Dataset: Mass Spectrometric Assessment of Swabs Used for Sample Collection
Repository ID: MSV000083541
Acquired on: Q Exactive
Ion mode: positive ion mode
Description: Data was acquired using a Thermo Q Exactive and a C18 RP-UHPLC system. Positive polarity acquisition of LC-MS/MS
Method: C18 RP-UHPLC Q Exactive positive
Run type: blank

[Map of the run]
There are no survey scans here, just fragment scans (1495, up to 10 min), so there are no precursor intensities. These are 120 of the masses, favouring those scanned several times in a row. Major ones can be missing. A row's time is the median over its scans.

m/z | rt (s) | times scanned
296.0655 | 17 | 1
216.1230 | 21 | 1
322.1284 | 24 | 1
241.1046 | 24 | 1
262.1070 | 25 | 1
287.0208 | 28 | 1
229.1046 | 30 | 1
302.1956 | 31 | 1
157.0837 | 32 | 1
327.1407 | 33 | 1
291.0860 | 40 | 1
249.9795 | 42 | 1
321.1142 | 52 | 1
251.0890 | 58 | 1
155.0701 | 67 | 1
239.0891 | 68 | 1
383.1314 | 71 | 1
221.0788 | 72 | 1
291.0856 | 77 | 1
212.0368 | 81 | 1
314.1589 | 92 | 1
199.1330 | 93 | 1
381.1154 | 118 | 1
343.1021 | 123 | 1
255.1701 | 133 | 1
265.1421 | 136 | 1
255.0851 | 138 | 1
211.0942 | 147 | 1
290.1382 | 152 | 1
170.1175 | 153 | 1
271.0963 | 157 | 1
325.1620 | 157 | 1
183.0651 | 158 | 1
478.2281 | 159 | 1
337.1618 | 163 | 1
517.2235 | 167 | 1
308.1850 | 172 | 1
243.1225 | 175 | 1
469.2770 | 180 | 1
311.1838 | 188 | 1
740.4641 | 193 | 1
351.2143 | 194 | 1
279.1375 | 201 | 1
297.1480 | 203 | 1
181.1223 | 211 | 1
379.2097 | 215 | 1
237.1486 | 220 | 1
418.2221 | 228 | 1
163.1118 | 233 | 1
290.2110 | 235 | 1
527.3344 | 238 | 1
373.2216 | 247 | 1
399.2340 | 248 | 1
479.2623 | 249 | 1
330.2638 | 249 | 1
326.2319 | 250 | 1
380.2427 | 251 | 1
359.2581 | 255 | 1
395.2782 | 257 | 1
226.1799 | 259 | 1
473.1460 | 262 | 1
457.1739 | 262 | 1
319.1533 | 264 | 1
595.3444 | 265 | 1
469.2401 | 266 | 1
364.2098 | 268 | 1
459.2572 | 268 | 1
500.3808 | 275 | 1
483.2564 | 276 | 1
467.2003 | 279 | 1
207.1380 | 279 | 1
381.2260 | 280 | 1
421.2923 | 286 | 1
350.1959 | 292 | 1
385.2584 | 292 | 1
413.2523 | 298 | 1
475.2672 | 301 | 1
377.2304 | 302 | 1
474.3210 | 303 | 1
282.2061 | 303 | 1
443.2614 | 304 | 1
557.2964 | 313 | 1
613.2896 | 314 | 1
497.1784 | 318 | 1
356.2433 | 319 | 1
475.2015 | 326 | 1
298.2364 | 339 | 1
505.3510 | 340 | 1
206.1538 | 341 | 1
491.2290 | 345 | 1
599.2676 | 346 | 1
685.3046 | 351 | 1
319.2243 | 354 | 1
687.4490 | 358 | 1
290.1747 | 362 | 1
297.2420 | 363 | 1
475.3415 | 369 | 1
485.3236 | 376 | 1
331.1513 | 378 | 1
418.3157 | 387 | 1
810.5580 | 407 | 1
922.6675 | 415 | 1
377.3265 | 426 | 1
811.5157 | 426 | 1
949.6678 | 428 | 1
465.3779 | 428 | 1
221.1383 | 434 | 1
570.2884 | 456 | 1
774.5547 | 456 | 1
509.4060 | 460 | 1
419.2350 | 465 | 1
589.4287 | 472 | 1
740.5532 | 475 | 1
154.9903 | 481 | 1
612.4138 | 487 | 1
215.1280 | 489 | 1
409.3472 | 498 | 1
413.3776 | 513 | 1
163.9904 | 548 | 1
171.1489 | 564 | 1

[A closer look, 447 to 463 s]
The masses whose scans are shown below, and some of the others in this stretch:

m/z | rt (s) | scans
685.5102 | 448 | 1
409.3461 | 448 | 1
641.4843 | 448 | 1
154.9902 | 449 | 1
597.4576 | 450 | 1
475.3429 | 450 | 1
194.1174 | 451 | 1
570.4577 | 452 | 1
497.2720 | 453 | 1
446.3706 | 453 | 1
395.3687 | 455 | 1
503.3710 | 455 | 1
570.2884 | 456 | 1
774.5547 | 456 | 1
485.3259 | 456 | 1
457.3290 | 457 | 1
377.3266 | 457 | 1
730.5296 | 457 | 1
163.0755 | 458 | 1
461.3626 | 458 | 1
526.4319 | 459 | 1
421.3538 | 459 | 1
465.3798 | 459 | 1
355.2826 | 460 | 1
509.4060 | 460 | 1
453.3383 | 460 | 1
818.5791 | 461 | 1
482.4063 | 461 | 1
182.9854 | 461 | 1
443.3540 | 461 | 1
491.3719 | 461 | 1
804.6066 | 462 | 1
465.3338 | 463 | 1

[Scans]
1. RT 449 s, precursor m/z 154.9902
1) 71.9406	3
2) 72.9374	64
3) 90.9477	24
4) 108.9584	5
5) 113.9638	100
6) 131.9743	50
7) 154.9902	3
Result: Reads as inorganic or metal-containing ion. (p = 0.80)

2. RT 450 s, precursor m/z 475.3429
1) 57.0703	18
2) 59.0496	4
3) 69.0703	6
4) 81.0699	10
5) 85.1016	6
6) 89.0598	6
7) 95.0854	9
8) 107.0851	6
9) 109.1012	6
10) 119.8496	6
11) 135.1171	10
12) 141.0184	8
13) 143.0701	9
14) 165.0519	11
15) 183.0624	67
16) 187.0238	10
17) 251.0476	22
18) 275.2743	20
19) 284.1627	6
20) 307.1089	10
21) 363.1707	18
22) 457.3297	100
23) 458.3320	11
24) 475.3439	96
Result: Tentative composition C29H47O5+. This scan alone may not settle the call.

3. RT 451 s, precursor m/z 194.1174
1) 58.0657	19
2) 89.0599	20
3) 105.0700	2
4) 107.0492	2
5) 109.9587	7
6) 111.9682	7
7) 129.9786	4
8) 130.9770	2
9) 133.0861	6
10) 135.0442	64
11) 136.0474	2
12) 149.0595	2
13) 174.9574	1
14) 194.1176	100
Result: Tentatively (4-carboxyphenyl)methyl-trimethylazanium, C[N+](C)(C)Cc1ccc(C(=O)O)cc1 or a related isomer (C11H16NO2, [M]+). (p = 0.52).
Annotated peaks: m/z 58.0657 C3H8N+ | m/z 135.0442 C8H7O2+ | m/z 194.1176 C11H16NO2+ precursor
Structure candidates for C11H16NO2 [M]+, most likely first: 0.47 (4-carboxyphenyl)methyl-trimethylazanium, C[N+](C)(C)Cc1ccc(C(=O)O)cc1 | 0.06 (3-carboxyphenyl)methyl-trimethylazanium, C[N+](C)(C)Cc1cccc(C(=O)O)c1 | 0.47 not listed

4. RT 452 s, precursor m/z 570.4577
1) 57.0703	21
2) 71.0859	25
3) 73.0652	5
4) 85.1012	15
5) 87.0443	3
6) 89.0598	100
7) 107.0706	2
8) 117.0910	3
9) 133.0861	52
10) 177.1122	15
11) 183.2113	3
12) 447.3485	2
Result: Tentatively CCCCCCCCCCCCCOCCOCCOCCOCCOCCOCCOCCOCCO or a related isomer (C29H60O9, [M+NH4]+). (p = 0.52). Class: Organooxygen compounds.
Annotated peaks: m/z 57.0703 C4H9+ | m/z 71.0859 C5H11+ | m/z 73.0652 C4H9O+ | m/z 85.1012 C6H13+ | m/z 89.0598 C4H9O2+ | m/z 133.0861 C6H13O3+ | m/z 177.1122 C8H17O4+
Structure candidates for C29H60O9 [M+NH4]+, most likely first: 0.41 CCCCCCCCCCCCCOCCOCCOCCOCCOCCOCCOCCOCCO | 0.10 CC(C)CCCCCCCCCCOCCOCCOCCOCCOCCOCCOCCOCCO | 0.49 not listed

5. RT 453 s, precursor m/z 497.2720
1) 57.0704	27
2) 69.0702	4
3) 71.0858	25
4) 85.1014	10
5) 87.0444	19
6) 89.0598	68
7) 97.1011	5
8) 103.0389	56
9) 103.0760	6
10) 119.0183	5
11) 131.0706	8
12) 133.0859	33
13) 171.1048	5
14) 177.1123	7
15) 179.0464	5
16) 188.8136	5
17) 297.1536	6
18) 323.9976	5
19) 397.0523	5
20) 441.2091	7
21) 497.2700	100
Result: Ion C24H42NaO9+, likely [M+Na]+ of C24H42O9; structure open. This scan alone may not settle the call. (p = 0.86).
Annotated peaks: m/z 57.0704 C4H9+ | m/z 69.0702 C5H9+ | m/z 71.0858 C5H11+ | m/z 85.1014 C6H13+ | m/z 87.0444 C4H7O2+ | m/z 89.0598 C4H9O2+ | m/z 97.1011 C7H13+ | m/z 103.0389 C4H7O3+ | m/z 103.0760 C5H11O2+ | m/z 131.0706 C6H11O3+ | m/z 133.0859 C6H13O3+ | m/z 177.1123 C8H17O4+ | m/z 297.1536 C12H25O8+ | m/z 441.2091 C20H34NaO9+ | m/z 497.2700 C24H42NaO9+ precursor

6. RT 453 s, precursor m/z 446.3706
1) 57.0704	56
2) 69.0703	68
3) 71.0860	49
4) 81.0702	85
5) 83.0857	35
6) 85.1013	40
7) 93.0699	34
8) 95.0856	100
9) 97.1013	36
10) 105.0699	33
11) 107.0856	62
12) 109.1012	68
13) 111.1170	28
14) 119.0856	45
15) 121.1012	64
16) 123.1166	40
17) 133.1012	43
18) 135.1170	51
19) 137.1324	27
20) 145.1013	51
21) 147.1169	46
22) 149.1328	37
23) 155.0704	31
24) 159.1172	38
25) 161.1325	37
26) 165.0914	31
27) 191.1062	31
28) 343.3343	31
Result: Tentative composition C29H49O3+. What was isolated is the M+1 isotope of that ion. (p = 0.85)

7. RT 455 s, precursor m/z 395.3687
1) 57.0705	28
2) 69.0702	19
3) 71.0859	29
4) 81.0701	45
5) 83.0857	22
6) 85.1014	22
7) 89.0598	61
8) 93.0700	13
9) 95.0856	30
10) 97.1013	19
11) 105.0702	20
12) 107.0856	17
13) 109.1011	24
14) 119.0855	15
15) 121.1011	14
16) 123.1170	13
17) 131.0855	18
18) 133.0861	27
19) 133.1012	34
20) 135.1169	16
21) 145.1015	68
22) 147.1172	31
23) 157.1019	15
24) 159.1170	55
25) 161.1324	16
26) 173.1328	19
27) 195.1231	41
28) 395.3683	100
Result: Ion C29H47+, likely [M+H-2H2O]+ of C29H50O2; structure open. (p = 0.85).
Annotated peaks: m/z 57.0705 C4H9+ | m/z 69.0702 C5H9+ | m/z 71.0859 C5H11+ | m/z 81.0701 C6H9+ | m/z 83.0857 C6H11+ | m/z 85.1014 C6H13+ | m/z 93.0700 C7H9+ | m/z 95.0856 C7H11+ | m/z 97.1013 C7H13+ | m/z 105.0702 C8H9+ | m/z 107.0856 C8H11+ | m/z 109.1011 C8H13+ | m/z 119.0855 C9H11+ | m/z 121.1011 C9H13+ | m/z 123.1170 C9H15+ | m/z 131.0855 C10H11+ | m/z 133.1012 C10H13+ | m/z 135.1169 C10H15+ | m/z 145.1015 C11H13+ | m/z 147.1172 C11H15+ | m/z 157.1019 C12H13+ | m/z 159.1170 C12H15+ | m/z 161.1324 C12H17+ | m/z 173.1328 C13H17+ | m/z 395.3683 C29H47+ precursor

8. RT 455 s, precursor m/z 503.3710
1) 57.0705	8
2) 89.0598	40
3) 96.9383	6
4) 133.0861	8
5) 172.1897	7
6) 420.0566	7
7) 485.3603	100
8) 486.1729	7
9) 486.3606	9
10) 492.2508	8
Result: Ion C29H52NaO5+, likely [M+Na]+ of C29H52O5; structure open. (p = 0.77).
Annotated peaks: m/z 57.0705 C4H9+ | m/z 485.3603 C29H50NaO4+

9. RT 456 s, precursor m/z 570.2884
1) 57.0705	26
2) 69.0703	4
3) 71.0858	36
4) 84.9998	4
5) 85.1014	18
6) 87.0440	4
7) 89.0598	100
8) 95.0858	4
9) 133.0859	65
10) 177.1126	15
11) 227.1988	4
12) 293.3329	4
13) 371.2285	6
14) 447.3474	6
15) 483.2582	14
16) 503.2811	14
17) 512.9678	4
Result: Small ions: 133.0859 C6H13O3+, 89.0598 C4H9O2+, 85.1014 C6H13+, 71.0858 C5H11+, 57.0705 C4H9+. Tentative formulas, best first: C26H45NNaO11+ 0.42.

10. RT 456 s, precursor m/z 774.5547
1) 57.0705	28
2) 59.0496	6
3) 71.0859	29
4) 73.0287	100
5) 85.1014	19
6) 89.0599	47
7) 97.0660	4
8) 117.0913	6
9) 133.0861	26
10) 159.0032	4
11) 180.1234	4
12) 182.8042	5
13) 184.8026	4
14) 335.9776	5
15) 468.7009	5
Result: Tentative composition C38H80NO14+. (p = 0.54).
Annotated peaks: m/z 57.0705 C4H9+ | m/z 59.0496 C3H7O+ | m/z 71.0859 C5H11+ | m/z 73.0287 C3H5O2+ | m/z 85.1014 C6H13+ | m/z 89.0599 C4H9O2+ | m/z 117.0913 C6H13O2+ | m/z 133.0861 C6H13O3+ | m/z 180.1234 C7H18NO4+
Structure candidates for C38H76O14 [M+NH4]+, most likely first: 0.08 CCCCCCCCCCCCCOCCOCCOCCOCCOCCOCCOCCOCCOCCOCCOCCOCCOC=O (in silico) | 0.04 CCCCCCCCCCCCCOCCOCCOCCOCCOCCOCCOCCOCCOCCOCCOCCOCCC(=O)O | 0.88 not listed

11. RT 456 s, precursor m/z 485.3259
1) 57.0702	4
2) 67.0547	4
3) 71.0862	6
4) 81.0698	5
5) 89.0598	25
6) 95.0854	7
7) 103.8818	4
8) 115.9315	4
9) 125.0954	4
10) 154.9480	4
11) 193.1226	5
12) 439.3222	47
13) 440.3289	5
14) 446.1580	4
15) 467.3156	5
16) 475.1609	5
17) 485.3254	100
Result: The ion is C30H45O5+. (p = 0.94).
Annotated peaks: m/z 57.0702 C4H9+ | m/z 67.0547 C5H7+ | m/z 71.0862 C5H11+ | m/z 81.0698 C6H9+ | m/z 95.0854 C7H11+ | m/z 193.1226 C12H17O2+ | m/z 439.3222 C29H43O3+ | m/z 440.3289 C29H44O3+• | m/z 467.3156 C30H43O4+ | m/z 485.3254 C30H45O5+ precursor

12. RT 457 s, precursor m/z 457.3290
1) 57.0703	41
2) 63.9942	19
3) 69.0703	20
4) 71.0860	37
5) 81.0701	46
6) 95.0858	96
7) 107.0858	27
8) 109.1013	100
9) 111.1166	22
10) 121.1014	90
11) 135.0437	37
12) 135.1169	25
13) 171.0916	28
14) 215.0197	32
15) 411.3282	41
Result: Small ions: 171.0916 C11H11N2+, 135.1169 C10H15+, 121.1014 C9H13+, 111.1166 C8H15+, 109.1013 C8H13+, 107.0858 C8H11+, 95.0858 C7H11+, 81.0701 C6H9+, 71.0860 C5H11+, 69.0703 C5H9+, 57.0703 C4H9+. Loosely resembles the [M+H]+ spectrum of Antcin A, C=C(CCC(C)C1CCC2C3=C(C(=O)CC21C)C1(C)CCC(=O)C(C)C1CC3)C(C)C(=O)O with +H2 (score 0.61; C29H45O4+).

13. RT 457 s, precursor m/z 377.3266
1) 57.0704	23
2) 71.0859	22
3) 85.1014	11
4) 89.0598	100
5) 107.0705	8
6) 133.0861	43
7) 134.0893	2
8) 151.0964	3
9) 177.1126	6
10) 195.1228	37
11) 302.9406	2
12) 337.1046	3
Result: Tentatively 2-[2-[2-(2-tridecoxyethoxy)ethoxy]ethoxy]ethanol, CCCCCCCCCCCCCOCCOCCOCCOCCO or a related isomer (C21H44O5, [M+H]+). (p = 0.58).
Annotated peaks: m/z 57.0704 C4H9+ | m/z 71.0859 C5H11+ | m/z 85.1014 C6H13+ | m/z 107.0705 C4H11O3+ | m/z 195.1228 C8H19O5+

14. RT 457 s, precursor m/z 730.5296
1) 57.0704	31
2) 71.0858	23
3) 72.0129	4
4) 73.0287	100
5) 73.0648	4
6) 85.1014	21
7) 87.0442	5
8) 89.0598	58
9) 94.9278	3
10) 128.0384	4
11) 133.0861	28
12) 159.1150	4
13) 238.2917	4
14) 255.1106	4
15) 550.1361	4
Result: Tentative composition C36H76NO13+. The call may need more than this one scan. (p = 0.55).
Annotated peaks: m/z 57.0704 C4H9+ | m/z 71.0858 C5H11+ | m/z 73.0287 C3H5O2+ | m/z 73.0648 C4H9O+ | m/z 85.1014 C6H13+ | m/z 87.0442 C4H7O2+ | m/z 89.0598 C4H9O2+ | m/z 133.0861 C6H13O3+

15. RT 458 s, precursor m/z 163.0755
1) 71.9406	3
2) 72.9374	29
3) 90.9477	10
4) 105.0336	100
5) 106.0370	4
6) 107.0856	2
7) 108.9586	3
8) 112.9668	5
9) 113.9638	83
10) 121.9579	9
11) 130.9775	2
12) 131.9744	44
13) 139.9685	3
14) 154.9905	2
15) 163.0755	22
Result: The ion is C10H11O2+. Some main peaks are unassigned, so the spectrum may be mixed.

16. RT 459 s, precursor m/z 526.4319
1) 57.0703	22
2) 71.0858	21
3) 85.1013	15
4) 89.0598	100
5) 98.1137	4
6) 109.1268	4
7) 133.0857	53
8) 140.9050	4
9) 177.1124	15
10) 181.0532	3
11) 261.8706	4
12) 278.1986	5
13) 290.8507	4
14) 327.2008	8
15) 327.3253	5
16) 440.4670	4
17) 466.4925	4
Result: Tentatively CCCCCCCCCCCCCOCCOCCOCCOCCOCCOCCOCCO or a related isomer (C27H56O8, [M+NH4]+). (p = 0.69).
Annotated peaks: m/z 57.0703 C4H9+ | m/z 71.0858 C5H11+ | m/z 85.1013 C6H13+ | m/z 327.2008 C14H31O8+

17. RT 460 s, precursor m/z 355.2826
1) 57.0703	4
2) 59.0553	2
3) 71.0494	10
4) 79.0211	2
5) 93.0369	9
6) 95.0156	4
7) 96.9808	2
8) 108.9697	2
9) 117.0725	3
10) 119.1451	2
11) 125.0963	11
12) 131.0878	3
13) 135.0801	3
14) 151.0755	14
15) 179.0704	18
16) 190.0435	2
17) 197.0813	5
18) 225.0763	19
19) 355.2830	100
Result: Tentative composition C21H39O4+. This scan alone may not settle the call.

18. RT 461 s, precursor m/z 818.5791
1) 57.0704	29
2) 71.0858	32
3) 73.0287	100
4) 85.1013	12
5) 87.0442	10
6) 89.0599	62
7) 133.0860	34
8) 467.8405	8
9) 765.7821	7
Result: Tentative composition C40H84NO15+. (p = 0.69).
Annotated peaks: m/z 57.0704 C4H9+ | m/z 71.0858 C5H11+ | m/z 73.0287 C3H5O2+ | m/z 85.1013 C6H13+ | m/z 87.0442 C4H7O2+ | m/z 89.0599 C4H9O2+ | m/z 133.0860 C6H13O3+
Structure candidates for C40H80O15 [M+NH4]+, most likely first: 0.06 CCCCCCCCCCCCOCCOCCOCCOCCOCCOCCOCCOCCOCCOCCOCCOCCOCCC(=O)OC | 0.04 CCCCCCCCCCCCCOCCOCCOCCOCCOCCOCCOCCOCCOCCOCCOCCOCCOCCC(=O)O | 0.90 not listed

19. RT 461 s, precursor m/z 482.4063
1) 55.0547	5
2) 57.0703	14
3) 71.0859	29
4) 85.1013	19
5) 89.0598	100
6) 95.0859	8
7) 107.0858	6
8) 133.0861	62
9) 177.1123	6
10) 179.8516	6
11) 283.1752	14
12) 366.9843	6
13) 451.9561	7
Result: Ion C25H56NO7+, likely [M+NH4]+ of C25H52O7; structure open. (p = 0.96).
Annotated peaks: m/z 55.0547 C4H7+ | m/z 57.0703 C4H9+ | m/z 71.0859 C5H11+ | m/z 85.1013 C6H13+ | m/z 95.0859 C7H11+ | m/z 107.0858 C8H11+ | m/z 283.1752 C12H27O7+

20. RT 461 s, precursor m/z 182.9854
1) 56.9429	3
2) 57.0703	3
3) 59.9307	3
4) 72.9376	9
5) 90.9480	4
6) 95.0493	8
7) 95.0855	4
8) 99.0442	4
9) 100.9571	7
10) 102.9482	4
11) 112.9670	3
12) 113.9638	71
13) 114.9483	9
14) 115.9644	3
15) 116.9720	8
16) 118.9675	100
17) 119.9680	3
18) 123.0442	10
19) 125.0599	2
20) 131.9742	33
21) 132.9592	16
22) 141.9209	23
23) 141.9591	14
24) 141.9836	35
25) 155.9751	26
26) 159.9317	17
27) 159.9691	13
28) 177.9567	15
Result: Reads as inorganic or metal-containing ion. (p = 0.80)

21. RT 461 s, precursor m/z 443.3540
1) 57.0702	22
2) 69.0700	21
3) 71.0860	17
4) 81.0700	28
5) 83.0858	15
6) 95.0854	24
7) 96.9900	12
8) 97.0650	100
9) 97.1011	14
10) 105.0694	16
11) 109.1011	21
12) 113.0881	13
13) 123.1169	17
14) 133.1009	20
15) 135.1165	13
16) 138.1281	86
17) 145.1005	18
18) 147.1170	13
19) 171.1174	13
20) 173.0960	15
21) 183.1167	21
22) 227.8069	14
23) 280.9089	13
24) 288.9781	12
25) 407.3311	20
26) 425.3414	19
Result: Small ions: 171.1174 C13H15+, 147.1170 C11H15+, 138.1281 C9H16N+, 135.1165 C10H15+, 133.1009 C10H13+, 123.1169 C9H15+, 109.1011 C8H13+, 105.0694 C8H9+, 97.1011 C7H13+, 97.0650 C6H9O+, 95.0854 C7H11+, 83.0858 C6H11+, 81.0700 C6H9+, 71.0860 C5H11+, 69.0700 C5H9+, 57.0702 C4H9+.

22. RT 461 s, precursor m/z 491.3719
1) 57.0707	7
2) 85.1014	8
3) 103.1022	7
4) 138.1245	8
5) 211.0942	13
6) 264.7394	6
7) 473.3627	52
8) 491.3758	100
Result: Tentative composition C30H51O5+. (p = 0.75).
Annotated peaks: m/z 57.0707 C4H9+ | m/z 85.1014 C6H13+ | m/z 473.3627 C30H49O4+ | m/z 491.3758 C30H51O5+ precursor
Structure candidates for C30H50O5 [M+H]+, most likely first: 0.12 1-(3-dodecanoyl-2,4,6-trihydroxyphenyl)dodecan-1-one, CCCCCCCCCCCC(=O)c1c(O)cc(O)c(C(=O)CCCCCCCCCCC)c1O | 0.88 not listed

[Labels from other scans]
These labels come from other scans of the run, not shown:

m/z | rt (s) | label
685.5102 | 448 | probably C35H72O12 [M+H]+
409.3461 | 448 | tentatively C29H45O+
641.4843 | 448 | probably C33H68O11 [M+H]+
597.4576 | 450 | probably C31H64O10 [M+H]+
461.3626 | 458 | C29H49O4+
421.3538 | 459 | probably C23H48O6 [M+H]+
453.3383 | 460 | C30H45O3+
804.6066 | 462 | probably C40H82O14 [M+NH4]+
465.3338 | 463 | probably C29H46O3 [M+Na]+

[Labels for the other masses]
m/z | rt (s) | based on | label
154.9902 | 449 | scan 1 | probably an inorganic or metal-containing ion
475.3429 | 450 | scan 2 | tentatively C29H47O5+
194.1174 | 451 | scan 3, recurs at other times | tentatively (4-carboxyphenyl)methyl-trimethylazanium or an isomer, C11H16NO2 [M]+, usually a lab contaminant (perhaps background, or a peak's tail)
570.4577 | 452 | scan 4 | tentatively CCCCCCCCCCCCCOCCOCCOCCOCCOCCOCCOCCOCCO or an isomer, C29H60O9 [M+NH4]+, usually a lab contaminant
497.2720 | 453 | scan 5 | probably C24H42O9 [M+Na]+
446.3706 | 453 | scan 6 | perhaps an isotope peak of C29H49O3+
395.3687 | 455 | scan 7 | probably C29H50O2 [M+H-2H2O]+
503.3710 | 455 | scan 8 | probably C29H52O5 [M+Na]+
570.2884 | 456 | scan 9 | not assigned
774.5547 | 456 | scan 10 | tentatively C38H80NO14+
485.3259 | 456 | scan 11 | C30H45O5+
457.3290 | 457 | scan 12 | not assigned
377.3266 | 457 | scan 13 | tentatively 2-[2-[2-(2-tridecoxyethoxy)ethoxy]ethoxy]ethanol or an isomer, C21H44O5 [M+H]+, usually a lab contaminant
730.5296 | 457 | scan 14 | tentatively C36H76NO13+
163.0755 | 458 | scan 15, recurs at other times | probably C10H11O2+ (the spectrum may be mixed) (perhaps background, or a peak's tail)
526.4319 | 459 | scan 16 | tentatively CCCCCCCCCCCCCOCCOCCOCCOCCOCCOCCOCCO or an isomer, C27H56O8 [M+NH4]+, usually a lab contaminant
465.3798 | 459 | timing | probably [M+H]+ of the molecule that gives 482.4063 (C25H52O7)
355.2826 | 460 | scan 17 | tentatively C21H39O4+
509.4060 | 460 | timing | probably [M+H]+ of the molecule that gives 526.4319 (tentatively CCCCCCCCCCCCCOCCOCCOCCOCCOCCOCCOCCO or an isomer), usually a lab contaminant
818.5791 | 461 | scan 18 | tentatively C40H84NO15+
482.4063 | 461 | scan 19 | probably C25H52O7 [M+NH4]+
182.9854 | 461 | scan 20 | probably an inorganic or metal-containing ion
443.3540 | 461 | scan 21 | not assigned
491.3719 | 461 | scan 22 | tentatively C30H51O5+

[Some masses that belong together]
- At 459 s, 2 masses probably come from one molecule, tentatively CCCCCCCCCCCCCOCCOCCOCCOCCOCCOCCOCCO or an isomer (C27H56O8), usually a lab contaminant: 526.4319 [M+NH4]+ and 509.4060 [M+H]+.
- At 461 s, 2 masses probably come from one molecule, C25H52O7: 482.4063 [M+NH4]+ and 465.3798 [M+H]+.